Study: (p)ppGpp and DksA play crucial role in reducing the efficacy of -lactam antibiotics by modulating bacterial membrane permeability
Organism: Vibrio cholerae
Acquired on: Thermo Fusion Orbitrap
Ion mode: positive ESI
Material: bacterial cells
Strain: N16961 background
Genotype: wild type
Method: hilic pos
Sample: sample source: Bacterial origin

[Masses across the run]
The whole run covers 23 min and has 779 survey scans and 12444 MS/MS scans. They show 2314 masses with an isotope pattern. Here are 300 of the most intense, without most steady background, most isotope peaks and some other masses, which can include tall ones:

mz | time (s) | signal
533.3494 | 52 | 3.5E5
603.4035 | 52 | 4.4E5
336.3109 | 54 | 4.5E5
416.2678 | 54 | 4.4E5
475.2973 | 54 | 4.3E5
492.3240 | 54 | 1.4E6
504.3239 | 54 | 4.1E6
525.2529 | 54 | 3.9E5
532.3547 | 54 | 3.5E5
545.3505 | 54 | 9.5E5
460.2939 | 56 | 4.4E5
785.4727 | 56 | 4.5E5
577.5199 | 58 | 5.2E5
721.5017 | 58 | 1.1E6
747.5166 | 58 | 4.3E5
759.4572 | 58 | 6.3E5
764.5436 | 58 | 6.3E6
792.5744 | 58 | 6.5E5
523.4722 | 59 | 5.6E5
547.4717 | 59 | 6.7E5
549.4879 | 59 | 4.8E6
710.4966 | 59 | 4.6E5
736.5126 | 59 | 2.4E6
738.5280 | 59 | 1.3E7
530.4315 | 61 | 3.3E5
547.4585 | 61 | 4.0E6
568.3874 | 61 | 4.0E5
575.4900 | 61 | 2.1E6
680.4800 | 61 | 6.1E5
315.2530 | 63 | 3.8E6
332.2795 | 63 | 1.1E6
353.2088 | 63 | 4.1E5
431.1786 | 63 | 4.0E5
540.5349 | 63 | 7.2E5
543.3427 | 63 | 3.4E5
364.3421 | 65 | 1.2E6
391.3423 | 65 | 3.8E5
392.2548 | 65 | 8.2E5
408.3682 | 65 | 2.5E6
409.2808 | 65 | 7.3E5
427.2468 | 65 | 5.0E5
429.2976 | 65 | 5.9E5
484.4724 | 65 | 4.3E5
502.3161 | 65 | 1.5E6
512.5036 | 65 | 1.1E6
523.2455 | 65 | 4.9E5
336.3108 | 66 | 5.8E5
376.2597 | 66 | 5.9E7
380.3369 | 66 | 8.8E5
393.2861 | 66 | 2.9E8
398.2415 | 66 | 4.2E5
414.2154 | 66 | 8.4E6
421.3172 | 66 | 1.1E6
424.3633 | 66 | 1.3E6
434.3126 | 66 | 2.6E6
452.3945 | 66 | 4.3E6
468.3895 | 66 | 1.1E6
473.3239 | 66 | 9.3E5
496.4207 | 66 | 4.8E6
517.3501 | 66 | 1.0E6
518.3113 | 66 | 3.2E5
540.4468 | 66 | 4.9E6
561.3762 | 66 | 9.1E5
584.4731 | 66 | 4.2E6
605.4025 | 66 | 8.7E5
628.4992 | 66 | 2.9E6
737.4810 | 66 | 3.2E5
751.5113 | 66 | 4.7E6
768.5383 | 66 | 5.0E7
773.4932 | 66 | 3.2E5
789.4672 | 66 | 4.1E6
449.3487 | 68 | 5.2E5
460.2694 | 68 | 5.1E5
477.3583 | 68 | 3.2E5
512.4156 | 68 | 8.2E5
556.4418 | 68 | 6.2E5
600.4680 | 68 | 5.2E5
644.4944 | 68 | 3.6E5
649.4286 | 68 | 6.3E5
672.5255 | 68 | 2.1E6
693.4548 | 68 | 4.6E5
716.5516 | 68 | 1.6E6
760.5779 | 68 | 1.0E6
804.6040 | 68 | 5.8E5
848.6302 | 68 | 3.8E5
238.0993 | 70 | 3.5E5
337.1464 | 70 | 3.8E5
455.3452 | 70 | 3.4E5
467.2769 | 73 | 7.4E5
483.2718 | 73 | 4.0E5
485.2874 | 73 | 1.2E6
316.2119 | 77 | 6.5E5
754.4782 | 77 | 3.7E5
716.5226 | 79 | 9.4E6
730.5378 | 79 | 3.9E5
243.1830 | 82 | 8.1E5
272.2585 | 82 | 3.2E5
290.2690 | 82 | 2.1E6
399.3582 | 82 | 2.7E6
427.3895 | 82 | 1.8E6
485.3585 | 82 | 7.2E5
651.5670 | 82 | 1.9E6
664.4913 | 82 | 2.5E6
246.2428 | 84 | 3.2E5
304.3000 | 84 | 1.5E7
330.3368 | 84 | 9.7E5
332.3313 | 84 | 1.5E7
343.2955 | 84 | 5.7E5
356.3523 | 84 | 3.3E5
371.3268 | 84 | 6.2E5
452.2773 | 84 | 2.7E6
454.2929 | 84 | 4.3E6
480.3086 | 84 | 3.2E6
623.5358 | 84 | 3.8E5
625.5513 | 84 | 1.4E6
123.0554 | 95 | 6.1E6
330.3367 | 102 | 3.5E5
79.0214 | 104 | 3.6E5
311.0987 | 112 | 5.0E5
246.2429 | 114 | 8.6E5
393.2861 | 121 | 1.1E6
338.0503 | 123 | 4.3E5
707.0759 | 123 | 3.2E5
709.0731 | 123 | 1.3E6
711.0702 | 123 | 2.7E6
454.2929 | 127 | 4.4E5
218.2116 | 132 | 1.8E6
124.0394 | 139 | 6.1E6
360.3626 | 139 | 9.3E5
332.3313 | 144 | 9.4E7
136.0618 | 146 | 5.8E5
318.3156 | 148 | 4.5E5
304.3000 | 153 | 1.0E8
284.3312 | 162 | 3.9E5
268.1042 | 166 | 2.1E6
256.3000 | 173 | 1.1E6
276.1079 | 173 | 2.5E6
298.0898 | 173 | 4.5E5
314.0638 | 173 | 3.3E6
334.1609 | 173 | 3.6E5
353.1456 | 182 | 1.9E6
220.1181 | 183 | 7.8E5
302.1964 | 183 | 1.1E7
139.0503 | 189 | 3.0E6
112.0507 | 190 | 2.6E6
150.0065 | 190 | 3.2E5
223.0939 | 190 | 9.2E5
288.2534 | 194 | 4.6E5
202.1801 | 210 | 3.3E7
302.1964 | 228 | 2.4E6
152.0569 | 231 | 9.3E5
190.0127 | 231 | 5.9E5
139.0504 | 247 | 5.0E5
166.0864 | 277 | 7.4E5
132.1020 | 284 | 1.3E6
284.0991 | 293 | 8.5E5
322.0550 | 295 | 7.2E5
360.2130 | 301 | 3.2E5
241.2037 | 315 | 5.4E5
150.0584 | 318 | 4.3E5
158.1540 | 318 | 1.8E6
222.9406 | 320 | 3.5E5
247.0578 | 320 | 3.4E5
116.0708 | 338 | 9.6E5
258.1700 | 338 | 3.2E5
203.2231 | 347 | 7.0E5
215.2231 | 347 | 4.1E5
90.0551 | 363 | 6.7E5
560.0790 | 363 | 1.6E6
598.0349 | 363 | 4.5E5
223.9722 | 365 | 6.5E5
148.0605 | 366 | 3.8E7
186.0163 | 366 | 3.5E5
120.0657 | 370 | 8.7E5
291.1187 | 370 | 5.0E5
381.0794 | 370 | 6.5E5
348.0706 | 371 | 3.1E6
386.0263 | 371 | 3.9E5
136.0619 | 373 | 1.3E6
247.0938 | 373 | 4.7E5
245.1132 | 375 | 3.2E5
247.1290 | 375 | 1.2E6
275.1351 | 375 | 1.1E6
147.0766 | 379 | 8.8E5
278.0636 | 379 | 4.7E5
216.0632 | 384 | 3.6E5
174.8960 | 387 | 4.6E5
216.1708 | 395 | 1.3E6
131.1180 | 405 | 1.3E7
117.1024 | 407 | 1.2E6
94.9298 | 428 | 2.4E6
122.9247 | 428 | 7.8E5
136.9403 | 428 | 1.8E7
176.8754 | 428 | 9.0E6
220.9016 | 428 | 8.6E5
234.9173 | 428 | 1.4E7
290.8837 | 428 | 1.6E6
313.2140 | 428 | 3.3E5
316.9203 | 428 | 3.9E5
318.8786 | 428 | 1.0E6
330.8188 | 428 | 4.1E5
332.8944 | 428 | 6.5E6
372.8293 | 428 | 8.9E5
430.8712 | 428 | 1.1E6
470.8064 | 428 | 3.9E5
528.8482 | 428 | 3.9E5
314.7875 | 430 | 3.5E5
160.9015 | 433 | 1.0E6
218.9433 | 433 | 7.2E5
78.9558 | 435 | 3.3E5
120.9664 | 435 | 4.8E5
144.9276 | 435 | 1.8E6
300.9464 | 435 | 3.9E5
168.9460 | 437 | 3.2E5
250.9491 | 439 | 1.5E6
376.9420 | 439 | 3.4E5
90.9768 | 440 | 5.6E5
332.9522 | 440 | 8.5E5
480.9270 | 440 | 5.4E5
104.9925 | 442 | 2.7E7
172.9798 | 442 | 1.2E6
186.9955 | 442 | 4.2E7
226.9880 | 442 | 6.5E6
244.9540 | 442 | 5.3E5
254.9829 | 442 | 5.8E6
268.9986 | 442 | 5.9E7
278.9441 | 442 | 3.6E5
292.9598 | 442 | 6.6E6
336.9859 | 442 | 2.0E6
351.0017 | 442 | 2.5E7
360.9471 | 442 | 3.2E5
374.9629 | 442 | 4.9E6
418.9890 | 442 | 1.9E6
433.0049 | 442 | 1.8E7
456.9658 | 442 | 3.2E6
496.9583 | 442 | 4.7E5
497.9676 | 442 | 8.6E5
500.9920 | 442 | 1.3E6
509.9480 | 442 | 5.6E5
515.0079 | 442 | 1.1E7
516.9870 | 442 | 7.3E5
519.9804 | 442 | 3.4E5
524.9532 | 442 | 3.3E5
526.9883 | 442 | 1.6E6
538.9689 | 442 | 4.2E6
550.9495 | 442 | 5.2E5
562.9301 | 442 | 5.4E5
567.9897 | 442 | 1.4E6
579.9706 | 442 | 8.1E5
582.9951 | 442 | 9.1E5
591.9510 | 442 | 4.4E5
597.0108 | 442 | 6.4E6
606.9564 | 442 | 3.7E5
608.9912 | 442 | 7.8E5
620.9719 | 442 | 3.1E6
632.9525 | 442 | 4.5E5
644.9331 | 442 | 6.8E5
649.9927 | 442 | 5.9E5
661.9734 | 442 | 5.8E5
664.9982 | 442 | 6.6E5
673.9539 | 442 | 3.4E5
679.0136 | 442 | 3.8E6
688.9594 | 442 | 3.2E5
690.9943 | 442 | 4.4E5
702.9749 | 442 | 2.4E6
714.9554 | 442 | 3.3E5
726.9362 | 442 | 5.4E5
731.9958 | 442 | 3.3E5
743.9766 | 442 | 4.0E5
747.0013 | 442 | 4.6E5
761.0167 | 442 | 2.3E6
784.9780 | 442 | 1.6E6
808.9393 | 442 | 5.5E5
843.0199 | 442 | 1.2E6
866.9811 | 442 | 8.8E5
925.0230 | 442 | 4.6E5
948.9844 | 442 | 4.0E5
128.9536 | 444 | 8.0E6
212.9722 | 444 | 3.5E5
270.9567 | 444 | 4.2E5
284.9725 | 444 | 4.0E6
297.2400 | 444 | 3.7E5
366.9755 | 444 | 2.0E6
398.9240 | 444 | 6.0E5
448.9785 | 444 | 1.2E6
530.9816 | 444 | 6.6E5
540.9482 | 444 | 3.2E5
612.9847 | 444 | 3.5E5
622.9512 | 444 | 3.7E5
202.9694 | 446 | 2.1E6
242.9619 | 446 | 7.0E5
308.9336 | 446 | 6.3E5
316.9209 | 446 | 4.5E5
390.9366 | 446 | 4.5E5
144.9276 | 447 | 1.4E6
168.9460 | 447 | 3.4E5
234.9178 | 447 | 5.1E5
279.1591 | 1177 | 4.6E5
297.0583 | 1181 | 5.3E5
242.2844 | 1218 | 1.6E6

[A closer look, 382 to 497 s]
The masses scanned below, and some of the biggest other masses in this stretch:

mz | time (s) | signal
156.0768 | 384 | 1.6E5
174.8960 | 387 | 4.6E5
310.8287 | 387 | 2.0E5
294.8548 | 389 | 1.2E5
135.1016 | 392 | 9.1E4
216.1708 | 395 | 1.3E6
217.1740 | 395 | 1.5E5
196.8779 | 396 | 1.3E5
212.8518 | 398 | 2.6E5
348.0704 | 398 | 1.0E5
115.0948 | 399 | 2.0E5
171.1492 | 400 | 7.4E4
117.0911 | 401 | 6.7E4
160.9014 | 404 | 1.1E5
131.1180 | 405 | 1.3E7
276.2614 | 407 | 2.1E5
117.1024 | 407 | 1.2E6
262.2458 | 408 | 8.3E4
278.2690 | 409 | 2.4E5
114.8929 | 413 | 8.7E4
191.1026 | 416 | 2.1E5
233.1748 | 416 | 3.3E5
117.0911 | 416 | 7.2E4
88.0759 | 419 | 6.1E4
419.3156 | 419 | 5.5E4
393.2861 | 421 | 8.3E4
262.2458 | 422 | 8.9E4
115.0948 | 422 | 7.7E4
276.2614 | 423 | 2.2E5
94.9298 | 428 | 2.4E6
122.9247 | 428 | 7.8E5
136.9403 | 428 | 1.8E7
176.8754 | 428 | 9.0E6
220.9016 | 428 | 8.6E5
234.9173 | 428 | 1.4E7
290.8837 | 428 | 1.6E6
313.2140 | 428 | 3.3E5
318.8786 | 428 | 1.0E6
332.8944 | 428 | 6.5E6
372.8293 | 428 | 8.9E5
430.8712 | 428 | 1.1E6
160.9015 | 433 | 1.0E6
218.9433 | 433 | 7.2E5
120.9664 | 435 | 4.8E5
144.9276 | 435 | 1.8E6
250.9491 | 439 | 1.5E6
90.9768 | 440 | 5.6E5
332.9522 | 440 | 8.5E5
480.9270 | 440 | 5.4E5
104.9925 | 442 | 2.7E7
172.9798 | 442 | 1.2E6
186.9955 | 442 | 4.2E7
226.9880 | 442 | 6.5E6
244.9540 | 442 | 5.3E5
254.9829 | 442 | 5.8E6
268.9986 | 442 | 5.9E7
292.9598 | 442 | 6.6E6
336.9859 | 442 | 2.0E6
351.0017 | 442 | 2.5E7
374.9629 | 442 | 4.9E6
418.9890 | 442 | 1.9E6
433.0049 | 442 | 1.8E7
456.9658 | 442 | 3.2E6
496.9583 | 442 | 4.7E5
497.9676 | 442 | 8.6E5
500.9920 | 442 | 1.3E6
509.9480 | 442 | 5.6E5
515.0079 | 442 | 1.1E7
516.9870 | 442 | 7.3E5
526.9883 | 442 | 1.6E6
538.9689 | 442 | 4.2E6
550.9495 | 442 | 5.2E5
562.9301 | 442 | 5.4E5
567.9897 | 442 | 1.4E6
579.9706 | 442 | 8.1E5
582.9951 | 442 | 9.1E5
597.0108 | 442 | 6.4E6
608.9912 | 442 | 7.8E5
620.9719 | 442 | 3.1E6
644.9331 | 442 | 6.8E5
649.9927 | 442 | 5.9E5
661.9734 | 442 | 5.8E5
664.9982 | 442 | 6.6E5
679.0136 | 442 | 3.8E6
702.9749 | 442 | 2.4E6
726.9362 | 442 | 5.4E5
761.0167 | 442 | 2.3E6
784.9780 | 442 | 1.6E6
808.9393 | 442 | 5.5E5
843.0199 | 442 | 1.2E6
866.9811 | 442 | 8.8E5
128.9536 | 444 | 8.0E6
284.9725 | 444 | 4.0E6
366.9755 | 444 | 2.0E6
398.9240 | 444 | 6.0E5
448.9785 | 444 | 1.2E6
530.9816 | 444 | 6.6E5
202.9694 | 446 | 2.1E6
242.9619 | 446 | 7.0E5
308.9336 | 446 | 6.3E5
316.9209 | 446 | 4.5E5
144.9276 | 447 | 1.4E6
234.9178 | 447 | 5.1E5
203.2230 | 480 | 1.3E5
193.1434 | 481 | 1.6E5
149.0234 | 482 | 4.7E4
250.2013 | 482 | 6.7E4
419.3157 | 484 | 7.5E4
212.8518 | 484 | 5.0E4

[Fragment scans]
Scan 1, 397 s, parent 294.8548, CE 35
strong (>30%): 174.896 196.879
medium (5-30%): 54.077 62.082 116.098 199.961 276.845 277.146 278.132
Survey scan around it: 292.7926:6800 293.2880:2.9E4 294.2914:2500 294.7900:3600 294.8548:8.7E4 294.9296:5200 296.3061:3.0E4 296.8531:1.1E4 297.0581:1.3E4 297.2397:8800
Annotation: Reads as inorganic or metal-containing ion. A better scan would help confirm this. Estimated probability 0.78.

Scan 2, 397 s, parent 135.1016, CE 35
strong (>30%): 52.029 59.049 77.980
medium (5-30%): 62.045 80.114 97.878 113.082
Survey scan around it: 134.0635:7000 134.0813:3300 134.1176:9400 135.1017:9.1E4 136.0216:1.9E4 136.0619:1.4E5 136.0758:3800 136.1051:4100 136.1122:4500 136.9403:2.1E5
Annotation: C6H15O3+; most likely C6H14O3 as [M+H]+. No structure assigned. Some main peaks are unassigned, so the spectrum may be mixed.

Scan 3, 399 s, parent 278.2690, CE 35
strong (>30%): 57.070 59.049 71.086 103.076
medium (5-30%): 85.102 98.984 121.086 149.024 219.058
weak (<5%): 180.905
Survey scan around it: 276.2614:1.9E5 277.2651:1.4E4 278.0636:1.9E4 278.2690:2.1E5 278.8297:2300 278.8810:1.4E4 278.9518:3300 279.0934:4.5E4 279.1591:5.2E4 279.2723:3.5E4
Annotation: [M+NH4]+ of C15H32O3; a weak lead is 1-[2-(2-methoxyethoxy)ethoxy]decane, CCCCCCCCCCOCCOCCOC or something close to it. Estimated probability 0.52.
Annotated peaks: m/z 57.070 C4H9+; m/z 59.049 C3H7O+; m/z 71.086 C5H11+; m/z 85.102 C6H13+; m/z 103.076 C5H11O2+; m/z 121.086 C5H13O3+

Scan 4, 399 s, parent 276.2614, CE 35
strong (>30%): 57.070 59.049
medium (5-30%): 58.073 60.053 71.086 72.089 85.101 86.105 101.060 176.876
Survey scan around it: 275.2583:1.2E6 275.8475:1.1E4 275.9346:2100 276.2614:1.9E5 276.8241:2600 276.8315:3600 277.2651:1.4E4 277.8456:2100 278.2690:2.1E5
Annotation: C16H35O3+; most likely C16H34O3 as [M+H]+. No structure assigned. What was isolated is the M+1 isotope of that ion. Estimated probability 0.92.

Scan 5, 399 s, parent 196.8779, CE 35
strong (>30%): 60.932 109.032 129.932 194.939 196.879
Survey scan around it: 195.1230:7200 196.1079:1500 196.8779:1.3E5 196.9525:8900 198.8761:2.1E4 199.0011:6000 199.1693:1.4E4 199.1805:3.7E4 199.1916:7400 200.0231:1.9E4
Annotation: Reads as inorganic or metal-containing ion. Estimated probability 0.65.

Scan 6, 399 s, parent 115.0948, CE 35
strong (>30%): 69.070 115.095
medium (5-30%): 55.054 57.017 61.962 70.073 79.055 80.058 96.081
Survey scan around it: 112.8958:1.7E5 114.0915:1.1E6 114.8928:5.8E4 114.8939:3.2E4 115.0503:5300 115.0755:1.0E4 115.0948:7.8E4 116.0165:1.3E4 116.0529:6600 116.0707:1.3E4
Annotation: Tentatively Caprolactam, OC1=NCCCCC1 (C6H11NO, [M+H]+). What was isolated is the M+1 isotope of that ion. Estimated probability 0.68. The spectrum may be mixed.

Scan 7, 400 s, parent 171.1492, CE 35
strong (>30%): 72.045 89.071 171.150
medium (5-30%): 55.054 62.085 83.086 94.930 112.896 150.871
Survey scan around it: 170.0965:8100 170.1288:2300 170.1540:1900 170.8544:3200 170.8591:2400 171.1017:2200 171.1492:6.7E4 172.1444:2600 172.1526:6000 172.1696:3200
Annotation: Tentatively 3-Cyclohexyl-1,1-dimethylurea, CN(C)C(=O)NC1CCCCC1 (C9H18N2O, [M+H]+). Estimated probability 0.60.
Annotated peaks: m/z 55.054 C4H7+; m/z 72.045 C3H6NO+ (C6H13N lost); m/z 83.086 C6H11+ (C3H8N2O lost); m/z 89.071 C3H9N2O+ (C6H10 lost); m/z 171.150 precursor
Possible structures for C9H18N2O [M+H]+ (probability): 3-Cyclohexyl-1,1-dimethylurea, CN(C)C(=O)NC1CCCCC1, p=0.60; N,N,4,4,6-pentamethyl-5,6-dihydro-1,3-oxazin-2-amine, CC1CC(C)(C)N=C(N(C)C)O1, p=0.05; something else, p=0.35

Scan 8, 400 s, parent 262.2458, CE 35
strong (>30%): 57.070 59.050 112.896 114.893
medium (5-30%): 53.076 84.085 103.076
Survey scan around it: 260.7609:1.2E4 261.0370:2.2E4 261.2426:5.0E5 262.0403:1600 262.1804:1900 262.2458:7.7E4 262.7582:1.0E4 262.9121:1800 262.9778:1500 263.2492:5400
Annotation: [M+H]+ of C15H32O3; a weak lead is 1-[2-(2-methoxyethoxy)ethoxy]decane, CCCCCCCCCCOCCOCCOC or something close to it. What was isolated is the M+1 isotope of that ion. Estimated probability 0.57.

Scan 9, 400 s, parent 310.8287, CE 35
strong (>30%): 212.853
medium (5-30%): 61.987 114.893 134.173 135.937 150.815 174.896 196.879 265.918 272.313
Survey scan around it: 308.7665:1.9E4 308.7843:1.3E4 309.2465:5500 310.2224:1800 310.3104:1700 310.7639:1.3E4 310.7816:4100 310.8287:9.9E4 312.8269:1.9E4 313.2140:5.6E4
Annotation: Reads as inorganic or metal-containing ion. A better scan would help confirm this. Estimated probability 0.78.

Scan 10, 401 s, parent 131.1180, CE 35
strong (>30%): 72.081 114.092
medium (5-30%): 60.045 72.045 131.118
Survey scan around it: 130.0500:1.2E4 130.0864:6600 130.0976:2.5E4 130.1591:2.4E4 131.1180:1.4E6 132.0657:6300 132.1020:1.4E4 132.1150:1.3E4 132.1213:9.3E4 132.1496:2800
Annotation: Likely N-acetylputrescine, CC(=O)NCCCCN (C6H14N2O, [M+H]+). Estimated probability 0.83. Class: Carboximidic acids and derivatives.
Annotated peaks: m/z 60.045 C2H6NO+ (C4H9N lost); m/z 72.045 C3H6NO+ (C3H9N lost); m/z 72.081 C4H10N+ (*CCCCN); m/z 114.092 C6H12NO+ (NH3 lost); m/z 131.118 precursor
Possible structures for C6H14N2O [M+H]+ (probability): N-acetylputrescine, CC(=O)NCCCCN, p=0.83; something else, p=0.17

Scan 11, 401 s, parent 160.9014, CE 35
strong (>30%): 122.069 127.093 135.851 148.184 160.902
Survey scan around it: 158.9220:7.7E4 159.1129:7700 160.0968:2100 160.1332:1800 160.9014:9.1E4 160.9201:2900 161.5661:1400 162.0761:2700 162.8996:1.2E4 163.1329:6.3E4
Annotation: Reads as inorganic or metal-containing ion. A better scan would help confirm this. Estimated probability 0.78.

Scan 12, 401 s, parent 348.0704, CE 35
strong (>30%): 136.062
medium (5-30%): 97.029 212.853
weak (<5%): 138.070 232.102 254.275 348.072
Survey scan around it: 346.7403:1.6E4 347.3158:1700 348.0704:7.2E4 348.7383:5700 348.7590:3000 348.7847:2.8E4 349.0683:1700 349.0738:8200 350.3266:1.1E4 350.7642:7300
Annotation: Likely adenosine 5'-monophosphate, Nc1ncnc2c1ncn2C1OC(COP(=O)(O)O)C(O)C1O (C10H14N5O7P, [M+H]+). Estimated probability 0.81.
Annotated peaks: m/z 97.029 C5H5O2+; m/z 136.062 C5H6N5+ protonated adenine; m/z 348.072 precursor
Possible structures for C10H14N5O7P [M+H]+ (probability): adenosine 5'-monophosphate, Nc1ncnc2c1ncn2C1OC(COP(=O)(O)O)C(O)C1O, p=0.81; something else, p=0.19

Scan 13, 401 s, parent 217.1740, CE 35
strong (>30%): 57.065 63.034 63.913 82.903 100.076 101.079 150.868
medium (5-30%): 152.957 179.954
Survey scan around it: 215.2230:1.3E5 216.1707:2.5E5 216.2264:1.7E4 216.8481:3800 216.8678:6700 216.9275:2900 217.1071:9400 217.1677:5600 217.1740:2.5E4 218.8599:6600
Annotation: Composition C10H22N3O2+; not identified further. What was isolated is the M+1 isotope of that ion. The spectrum may be mixed.

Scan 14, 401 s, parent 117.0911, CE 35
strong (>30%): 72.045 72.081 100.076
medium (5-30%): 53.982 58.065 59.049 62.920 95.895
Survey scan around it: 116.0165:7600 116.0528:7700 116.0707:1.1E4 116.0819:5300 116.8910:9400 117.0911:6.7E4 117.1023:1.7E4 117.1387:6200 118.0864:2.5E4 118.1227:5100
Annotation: C6H13O2+; most likely C6H12O2 as [M+H]+. No structure assigned. Some main peaks are unassigned, so the spectrum may be mixed.

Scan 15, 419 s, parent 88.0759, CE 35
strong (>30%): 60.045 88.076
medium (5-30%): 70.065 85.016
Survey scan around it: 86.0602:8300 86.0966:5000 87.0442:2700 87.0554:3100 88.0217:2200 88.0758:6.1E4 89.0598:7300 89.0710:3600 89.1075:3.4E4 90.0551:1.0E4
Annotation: C4H10NO+; most likely C4H9NO as [M+H]+. No structure assigned. Estimated probability 0.84.
Annotated peaks: m/z 60.045 C2H6NO+ (C2H4 lost); m/z 70.065 C4H8N+ (H2O lost); m/z 88.076 precursor

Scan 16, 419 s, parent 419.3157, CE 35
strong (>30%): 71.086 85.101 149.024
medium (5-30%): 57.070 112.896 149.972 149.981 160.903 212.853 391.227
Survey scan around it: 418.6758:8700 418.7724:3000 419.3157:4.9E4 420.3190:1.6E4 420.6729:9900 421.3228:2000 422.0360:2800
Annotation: C26H43O4+; most likely C26H42O4 as [M+H]+. No structure assigned. A better scan would help confirm this. Estimated probability 0.93.
Annotated peaks: m/z 57.070 C4H9+; m/z 71.086 C5H11+; m/z 85.101 C6H13+; m/z 149.024 C8H5O3+

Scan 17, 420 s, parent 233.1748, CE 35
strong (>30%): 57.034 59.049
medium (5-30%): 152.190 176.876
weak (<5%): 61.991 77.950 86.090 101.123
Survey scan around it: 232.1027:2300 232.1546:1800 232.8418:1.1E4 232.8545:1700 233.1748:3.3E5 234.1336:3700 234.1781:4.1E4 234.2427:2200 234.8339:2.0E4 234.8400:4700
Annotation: Best ion formula, uncertain: C12H25O4+. Estimated probability 0.88.
Annotated peaks: m/z 57.034 C3H5O+; m/z 59.049 C3H7O+
Possible structures (probability): CC(O)COC(C)COCC(C)OCC(C)O as [M+H-H2O]+, p=0.04; Tetrapropylene glycol, CC(O)COC(C)COC(C)COC(C)CO as [M+H-H2O]+, p=0.04; CC=COCC(C)OCC(C)OCC(C)O as [M+H]+, p=0.03; something else, p=0.89

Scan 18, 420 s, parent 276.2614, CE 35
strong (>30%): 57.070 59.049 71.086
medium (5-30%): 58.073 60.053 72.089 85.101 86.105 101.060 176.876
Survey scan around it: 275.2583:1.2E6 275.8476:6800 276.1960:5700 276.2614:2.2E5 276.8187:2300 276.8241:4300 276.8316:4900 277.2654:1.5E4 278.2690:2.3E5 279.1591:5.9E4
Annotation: C16H35O3+; most likely C16H34O3 as [M+H]+. No structure assigned. What was isolated is the M+1 isotope of that ion. Estimated probability 0.92.

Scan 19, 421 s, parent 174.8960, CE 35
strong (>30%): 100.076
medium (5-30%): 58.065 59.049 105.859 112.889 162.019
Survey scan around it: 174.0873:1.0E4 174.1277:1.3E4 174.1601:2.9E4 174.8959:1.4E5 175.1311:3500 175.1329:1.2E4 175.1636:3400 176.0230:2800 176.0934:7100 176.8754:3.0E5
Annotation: No annotation.

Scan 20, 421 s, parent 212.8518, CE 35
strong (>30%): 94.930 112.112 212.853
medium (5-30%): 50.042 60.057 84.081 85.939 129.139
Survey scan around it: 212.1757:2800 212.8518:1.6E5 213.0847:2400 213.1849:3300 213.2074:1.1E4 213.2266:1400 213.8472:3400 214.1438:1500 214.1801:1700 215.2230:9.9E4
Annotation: Reads as inorganic or metal-containing ion. A better scan would help confirm this. Estimated probability 0.78.

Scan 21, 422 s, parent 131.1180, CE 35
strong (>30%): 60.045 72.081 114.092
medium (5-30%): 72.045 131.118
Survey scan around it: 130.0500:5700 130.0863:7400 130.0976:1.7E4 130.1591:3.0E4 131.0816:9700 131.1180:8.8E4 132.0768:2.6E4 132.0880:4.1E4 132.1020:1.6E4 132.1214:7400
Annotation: Likely N-acetylputrescine, CC(=O)NCCCCN (C6H14N2O, [M+H]+). Estimated probability 0.83.
Annotated peaks: m/z 60.045 C2H6NO+ (C4H9N lost); m/z 72.045 C3H6NO+ (C3H9N lost); m/z 72.081 C4H10N+ (*CCCCN); m/z 114.092 C6H12NO+ (NH3 lost); m/z 131.118 precursor
Possible structures for C6H14N2O [M+H]+ (probability): N-acetylputrescine, CC(=O)NCCCCN, p=0.83; something else, p=0.17

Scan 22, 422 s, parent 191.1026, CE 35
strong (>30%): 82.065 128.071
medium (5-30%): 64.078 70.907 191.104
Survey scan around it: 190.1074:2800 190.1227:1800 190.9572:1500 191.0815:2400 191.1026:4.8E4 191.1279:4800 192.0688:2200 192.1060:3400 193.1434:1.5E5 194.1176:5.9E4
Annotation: [M+H]+ of C7H14N2O4; a weak lead is 2,6-diaminopimelic acid, NC(CCCC(N)C(=O)O)C(=O)O or something close to it. Estimated probability 0.53. Class: Carboxylic acids and derivatives.
Annotated peaks: m/z 82.065 C5H8N+; m/z 128.071 C6H10NO2+ (CH5NO2 lost); m/z 191.104 precursor
Possible structures for C7H14N2O4 [M+H]+ (probability): 2,6-diaminopimelic acid, NC(CCCC(N)C(=O)O)C(=O)O, p=0.49; something else, p=0.51

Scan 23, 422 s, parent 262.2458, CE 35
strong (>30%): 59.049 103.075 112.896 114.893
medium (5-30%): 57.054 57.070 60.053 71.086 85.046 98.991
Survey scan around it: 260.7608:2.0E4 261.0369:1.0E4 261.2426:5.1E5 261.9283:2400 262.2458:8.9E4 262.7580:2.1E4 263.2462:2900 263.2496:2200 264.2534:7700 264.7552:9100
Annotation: Best ion formula, uncertain: C15H33O3+. What was isolated is the M+1 isotope of that ion.

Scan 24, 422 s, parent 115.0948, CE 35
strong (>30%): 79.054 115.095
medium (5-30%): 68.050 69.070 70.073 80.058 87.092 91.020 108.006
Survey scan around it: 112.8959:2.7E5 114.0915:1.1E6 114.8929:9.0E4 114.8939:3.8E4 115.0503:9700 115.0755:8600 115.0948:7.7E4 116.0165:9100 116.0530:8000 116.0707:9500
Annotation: Tentatively Caprolactam, OC1=NCCCCC1 (C6H11NO, [M+H]+). What was isolated is the M+1 isotope of that ion. Estimated probability 0.68. The spectrum may be mixed.

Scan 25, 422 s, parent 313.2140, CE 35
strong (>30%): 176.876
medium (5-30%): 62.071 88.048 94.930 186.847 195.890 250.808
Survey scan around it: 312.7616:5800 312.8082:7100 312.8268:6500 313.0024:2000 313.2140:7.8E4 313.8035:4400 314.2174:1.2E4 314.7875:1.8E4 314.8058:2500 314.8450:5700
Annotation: Best ion formula, uncertain: C16H34KO3+. Another ion of the same compound would help confirm this. Some main peaks are unassigned, so the spectrum may be mixed.

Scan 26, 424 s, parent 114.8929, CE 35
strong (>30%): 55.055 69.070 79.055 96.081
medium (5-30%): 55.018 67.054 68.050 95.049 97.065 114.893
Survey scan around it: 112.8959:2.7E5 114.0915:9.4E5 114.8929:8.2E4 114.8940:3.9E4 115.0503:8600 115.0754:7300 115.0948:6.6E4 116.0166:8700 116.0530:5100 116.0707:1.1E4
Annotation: Not annotated. The spectrum may be mixed.

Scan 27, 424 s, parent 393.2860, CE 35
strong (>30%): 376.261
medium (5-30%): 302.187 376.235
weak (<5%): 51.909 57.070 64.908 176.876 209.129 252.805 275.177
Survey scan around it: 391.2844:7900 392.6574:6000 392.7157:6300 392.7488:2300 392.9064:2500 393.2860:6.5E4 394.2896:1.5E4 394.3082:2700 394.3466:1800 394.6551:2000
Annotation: Tentatively CC(C)(C)C(=O)Nc1cc(NC(=O)C(C)(C)C)cc(NC(=O)C(C)(C)C)c1 (C21H33N3O3, [M+NH4]+). A better scan would help confirm this. Estimated probability 0.55.
Annotated peaks: m/z 57.070 C4H9+; m/z 209.129 C11H17N2O2+; m/z 275.177 C16H23N2O2+; m/z 376.261 C21H34N3O3+ (NH3 lost)
Possible structures for C21H33N3O3 [M+NH4]+ (probability): CC(C)(C)C(=O)Nc1cc(NC(=O)C(C)(C)C)cc(NC(=O)C(C)(C)C)c1, p=0.55; something else, p=0.45

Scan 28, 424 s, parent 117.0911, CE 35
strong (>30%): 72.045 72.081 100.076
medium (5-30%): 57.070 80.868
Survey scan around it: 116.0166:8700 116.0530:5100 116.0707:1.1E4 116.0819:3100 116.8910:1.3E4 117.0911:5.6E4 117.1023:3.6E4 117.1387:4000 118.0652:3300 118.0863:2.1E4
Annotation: C6H13O2+; most likely C6H12O2 as [M+H]+. No structure assigned. Some main peaks are unassigned, so the spectrum may be mixed. The spectrum may be mixed.

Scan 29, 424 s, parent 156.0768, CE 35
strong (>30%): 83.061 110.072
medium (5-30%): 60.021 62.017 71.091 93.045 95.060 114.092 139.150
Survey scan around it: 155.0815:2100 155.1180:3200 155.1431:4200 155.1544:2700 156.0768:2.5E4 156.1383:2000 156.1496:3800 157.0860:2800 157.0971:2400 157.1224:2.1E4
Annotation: Tentatively histidine, NC(Cc1c[nH]cn1)C(=O)O (C6H9N3O2, [M+H]+). Estimated probability 0.65.
Annotated peaks: m/z 83.061 C4H7N2+ (C2H3NO2 lost); m/z 93.045 C5H5N2+ (CH5NO2 lost); m/z 95.060 C5H7N2+ (CH3NO2 lost); m/z 110.072 C5H8N3+ (CH2O2 lost)
Possible structures for C6H9N3O2 [M+H]+ (probability): histidine, NC(Cc1c[nH]cn1)C(=O)O, p=0.65; NC(Cc1cn2n1C2)C(=O)O, p=0.10; 3-Imidazolyl-alanine, NC(Cc1ncc[nH]1)C(=O)O, p=0.05; something else, p=0.20

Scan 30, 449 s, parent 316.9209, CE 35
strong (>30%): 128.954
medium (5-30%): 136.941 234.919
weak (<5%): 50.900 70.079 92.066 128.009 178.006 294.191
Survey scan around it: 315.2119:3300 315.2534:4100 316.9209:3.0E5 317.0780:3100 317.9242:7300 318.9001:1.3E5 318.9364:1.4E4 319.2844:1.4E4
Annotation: Reads as inorganic or metal-containing ion. Estimated probability 0.80.

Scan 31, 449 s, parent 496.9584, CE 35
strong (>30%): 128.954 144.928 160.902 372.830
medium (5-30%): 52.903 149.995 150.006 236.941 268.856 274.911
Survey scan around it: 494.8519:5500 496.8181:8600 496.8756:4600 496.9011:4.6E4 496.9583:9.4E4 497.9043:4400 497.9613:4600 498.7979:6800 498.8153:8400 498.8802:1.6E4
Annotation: Reads as inorganic or metal-containing ion. Estimated probability 0.65.

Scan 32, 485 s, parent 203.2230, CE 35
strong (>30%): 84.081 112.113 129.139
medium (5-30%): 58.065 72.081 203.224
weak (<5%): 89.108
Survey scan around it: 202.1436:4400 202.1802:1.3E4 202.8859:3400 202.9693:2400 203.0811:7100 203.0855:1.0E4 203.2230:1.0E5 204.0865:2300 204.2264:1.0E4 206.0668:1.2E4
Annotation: Neutral formula C10H26N4 ([M+H]+); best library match Spermine, SMILES C(CCNCCCN)CNCCCN.
Annotated peaks: m/z 58.065 C3H8N+; m/z 72.081 C4H10N+; m/z 84.081 C5H10N+; m/z 129.139 C7H17N2+ (*CCCCNCCCN); m/z 203.224 precursor

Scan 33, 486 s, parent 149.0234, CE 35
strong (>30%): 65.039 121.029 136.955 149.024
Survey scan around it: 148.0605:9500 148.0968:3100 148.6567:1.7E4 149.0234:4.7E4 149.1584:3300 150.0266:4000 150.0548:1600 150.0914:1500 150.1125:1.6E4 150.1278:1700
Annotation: Composition C8H5O3+; not identified further. Estimated probability 0.99.
Annotated peaks: m/z 65.039 C5H5+ (C3O3 lost); m/z 121.029 C7H5O2+ (CO lost); m/z 149.024 precursor

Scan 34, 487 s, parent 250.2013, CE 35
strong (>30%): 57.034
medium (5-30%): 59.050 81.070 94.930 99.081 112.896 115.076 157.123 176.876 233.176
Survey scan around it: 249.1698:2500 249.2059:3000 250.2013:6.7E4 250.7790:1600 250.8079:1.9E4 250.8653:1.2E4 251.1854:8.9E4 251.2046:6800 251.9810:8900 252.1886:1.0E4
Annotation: Best ion formula, uncertain: C12H28NO4+. Estimated probability 0.67.
Annotated peaks: m/z 57.034 C3H5O+; m/z 59.050 C3H7O+; m/z 81.070 C6H9+; m/z 99.081 C6H11O+; m/z 115.076 C6H11O2+; m/z 157.123 C9H17O2+; m/z 233.176 C12H25O4+ (NH3 lost)
Possible structures for C12H24O4 [M+NH4]+ (probability): C=CCOCC(C)OCC(C)OCC(C)O, p=0.31; 2-[2-(2-prop-2-enoxypropoxy)propoxy]propan-1-ol, C=CCOC(C)COC(C)COC(C)CO, p=0.05; something else, p=0.64

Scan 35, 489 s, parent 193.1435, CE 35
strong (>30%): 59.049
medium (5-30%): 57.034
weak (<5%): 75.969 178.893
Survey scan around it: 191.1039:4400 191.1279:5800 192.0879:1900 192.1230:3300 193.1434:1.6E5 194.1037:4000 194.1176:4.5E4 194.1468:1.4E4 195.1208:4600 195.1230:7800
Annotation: Composition C9H21O4+; not identified further. Estimated probability 0.98.
Annotated peaks: m/z 57.034 C3H5O+; m/z 59.049 C3H7O+

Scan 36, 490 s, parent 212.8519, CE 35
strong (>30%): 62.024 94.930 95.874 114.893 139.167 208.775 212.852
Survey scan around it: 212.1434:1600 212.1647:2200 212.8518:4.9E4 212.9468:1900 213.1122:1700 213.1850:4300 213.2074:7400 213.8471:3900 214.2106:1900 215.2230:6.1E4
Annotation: Reads as inorganic or metal-containing ion. Estimated probability 0.65.

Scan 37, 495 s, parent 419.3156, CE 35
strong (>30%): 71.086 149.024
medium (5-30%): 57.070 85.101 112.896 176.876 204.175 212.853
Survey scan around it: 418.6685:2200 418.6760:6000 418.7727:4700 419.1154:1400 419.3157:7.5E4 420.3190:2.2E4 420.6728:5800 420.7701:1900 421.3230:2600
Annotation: Formula candidates: C26H43O4+, score 0.89. Assuming C26H43O4+: assigned ions: 149.024 C8H5O3+, 85.101 C6H13+, 71.086 C5H11+, 57.070 C4H9+.

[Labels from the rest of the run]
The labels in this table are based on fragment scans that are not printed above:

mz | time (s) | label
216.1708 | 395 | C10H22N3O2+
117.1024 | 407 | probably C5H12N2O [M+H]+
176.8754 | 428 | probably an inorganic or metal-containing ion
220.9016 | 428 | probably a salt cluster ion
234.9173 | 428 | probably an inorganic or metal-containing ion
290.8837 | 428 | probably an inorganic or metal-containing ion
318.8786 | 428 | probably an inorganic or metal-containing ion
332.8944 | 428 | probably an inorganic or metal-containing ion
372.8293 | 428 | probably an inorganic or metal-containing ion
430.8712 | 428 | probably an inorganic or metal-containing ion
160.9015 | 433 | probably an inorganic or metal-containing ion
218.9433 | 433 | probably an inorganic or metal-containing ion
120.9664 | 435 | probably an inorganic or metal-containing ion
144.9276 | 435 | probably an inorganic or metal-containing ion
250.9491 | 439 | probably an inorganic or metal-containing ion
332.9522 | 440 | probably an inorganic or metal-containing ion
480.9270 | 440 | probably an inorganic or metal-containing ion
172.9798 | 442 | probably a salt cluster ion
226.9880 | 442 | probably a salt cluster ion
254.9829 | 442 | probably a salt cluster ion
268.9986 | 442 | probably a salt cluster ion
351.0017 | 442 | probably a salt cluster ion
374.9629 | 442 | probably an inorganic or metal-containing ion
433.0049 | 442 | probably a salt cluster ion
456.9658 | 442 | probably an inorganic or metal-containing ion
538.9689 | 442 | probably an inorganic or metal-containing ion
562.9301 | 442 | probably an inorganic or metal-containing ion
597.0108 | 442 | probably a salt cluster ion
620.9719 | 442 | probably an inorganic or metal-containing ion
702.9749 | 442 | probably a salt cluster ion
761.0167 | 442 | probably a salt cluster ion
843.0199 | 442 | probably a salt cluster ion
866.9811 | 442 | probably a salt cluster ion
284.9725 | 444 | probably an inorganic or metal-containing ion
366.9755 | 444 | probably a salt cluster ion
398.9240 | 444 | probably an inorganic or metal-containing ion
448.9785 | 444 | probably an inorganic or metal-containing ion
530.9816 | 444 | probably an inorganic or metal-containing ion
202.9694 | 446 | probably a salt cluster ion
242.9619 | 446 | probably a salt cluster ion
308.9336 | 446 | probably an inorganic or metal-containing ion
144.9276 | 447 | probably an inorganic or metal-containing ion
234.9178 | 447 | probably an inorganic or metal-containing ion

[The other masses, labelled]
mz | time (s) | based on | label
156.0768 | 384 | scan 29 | tentatively histidine, C6H9N3O2 [M+H]+
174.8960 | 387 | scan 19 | unassigned
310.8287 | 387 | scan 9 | probably an inorganic or metal-containing ion
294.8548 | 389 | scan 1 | probably an inorganic or metal-containing ion
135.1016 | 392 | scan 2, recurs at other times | probably C6H14O3 [M+H]+ (the spectrum may be mixed) (perhaps background, or a peak's tail)
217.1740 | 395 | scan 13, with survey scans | probably an isotope peak of 216.1708
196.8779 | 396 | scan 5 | probably an inorganic or metal-containing ion
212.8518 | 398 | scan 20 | probably an inorganic or metal-containing ion
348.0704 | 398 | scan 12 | likely adenosine 5'-monophosphate, C10H14N5O7P [M+H]+
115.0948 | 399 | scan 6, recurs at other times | perhaps an isotope peak of C6H12NO+ (perhaps background, or a peak's tail)
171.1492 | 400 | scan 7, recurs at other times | tentatively 3-Cyclohexyl-1,1-dimethylurea, C9H18N2O [M+H]+ (perhaps background, or a peak's tail)
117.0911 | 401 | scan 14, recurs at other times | probably C6H12O2 [M+H]+ (the spectrum may be mixed) (perhaps background, or a peak's tail)
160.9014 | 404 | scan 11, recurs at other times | probably an inorganic or metal-containing ion (perhaps background, or a peak's tail)
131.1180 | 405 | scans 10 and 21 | likely N-acetylputrescine, C6H14N2O [M+H]+
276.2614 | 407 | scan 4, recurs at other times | perhaps an isotope peak of C16H35O3+ (perhaps background, or a peak's tail)
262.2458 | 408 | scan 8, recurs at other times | perhaps an isotope peak of C15H33O3+ (perhaps background, or a peak's tail)
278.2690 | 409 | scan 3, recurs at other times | tentatively 1-[2-(2-methoxyethoxy)ethoxy]decane or an isomer, C15H32O3 [M+NH4]+, usually a lab contaminant (perhaps background, or a peak's tail)
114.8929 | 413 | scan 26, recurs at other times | unassigned (perhaps background, or a peak's tail)
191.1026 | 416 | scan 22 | tentatively 2,6-diaminopimelic acid or an isomer, C7H14N2O4 [M+H]+
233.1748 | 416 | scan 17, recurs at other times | tentatively C12H25O4+ (perhaps background, or a peak's tail)
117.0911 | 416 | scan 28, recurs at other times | probably C6H12O2 [M+H]+ (the spectrum may be mixed) (perhaps background, or a peak's tail)
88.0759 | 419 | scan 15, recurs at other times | probably C4H9NO [M+H]+ (perhaps background, or a peak's tail)
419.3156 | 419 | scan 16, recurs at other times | probably C26H42O4 [M+H]+ (perhaps background, or a peak's tail)
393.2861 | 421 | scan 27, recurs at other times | tentatively CC(C)(C)C(=O)Nc1cc(NC(=O)C(C)(C)C)cc(NC(=O)C(C)(C)C)c1, C21H33N3O3 [M+NH4]+, usually a lab contaminant (perhaps background, or a peak's tail)
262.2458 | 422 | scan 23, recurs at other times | perhaps an isotope peak of C15H33O3+ (perhaps background, or a peak's tail)
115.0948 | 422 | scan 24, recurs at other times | perhaps an isotope peak of C6H12NO+ (perhaps background, or a peak's tail)
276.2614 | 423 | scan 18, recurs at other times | perhaps an isotope peak of C16H35O3+ (perhaps background, or a peak's tail)
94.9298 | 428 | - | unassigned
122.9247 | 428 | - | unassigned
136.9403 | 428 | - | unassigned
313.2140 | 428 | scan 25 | tentatively C16H34KO3+ (the spectrum may be mixed)
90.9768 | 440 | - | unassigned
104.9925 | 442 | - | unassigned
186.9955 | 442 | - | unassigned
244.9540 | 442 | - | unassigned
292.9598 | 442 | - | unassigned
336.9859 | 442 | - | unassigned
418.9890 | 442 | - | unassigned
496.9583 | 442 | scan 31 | probably an inorganic or metal-containing ion
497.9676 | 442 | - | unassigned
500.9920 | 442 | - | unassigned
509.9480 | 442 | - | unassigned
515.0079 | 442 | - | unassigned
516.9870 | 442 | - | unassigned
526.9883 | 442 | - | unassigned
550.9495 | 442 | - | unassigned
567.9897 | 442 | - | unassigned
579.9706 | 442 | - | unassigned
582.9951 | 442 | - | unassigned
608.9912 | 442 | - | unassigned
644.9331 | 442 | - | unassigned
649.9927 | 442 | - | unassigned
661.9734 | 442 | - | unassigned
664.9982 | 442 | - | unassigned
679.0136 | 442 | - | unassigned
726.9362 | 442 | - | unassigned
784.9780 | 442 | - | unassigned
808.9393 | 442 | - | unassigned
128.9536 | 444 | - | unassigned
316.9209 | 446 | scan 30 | probably an inorganic or metal-containing ion
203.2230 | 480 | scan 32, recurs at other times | putatively Spermine, C10H26N4 [M+H]+ (perhaps background, or a peak's tail)
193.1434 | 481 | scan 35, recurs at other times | C9H21O4+ (perhaps background, or a peak's tail)
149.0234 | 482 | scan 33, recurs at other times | C8H5O3+ (perhaps background, or a peak's tail)
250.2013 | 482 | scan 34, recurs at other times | tentatively C12H28NO4+ (perhaps background, or a peak's tail)
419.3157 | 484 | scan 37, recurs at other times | unassigned (perhaps background, or a peak's tail)
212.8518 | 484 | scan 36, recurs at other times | probably an inorganic or metal-containing ion (perhaps background, or a peak's tail)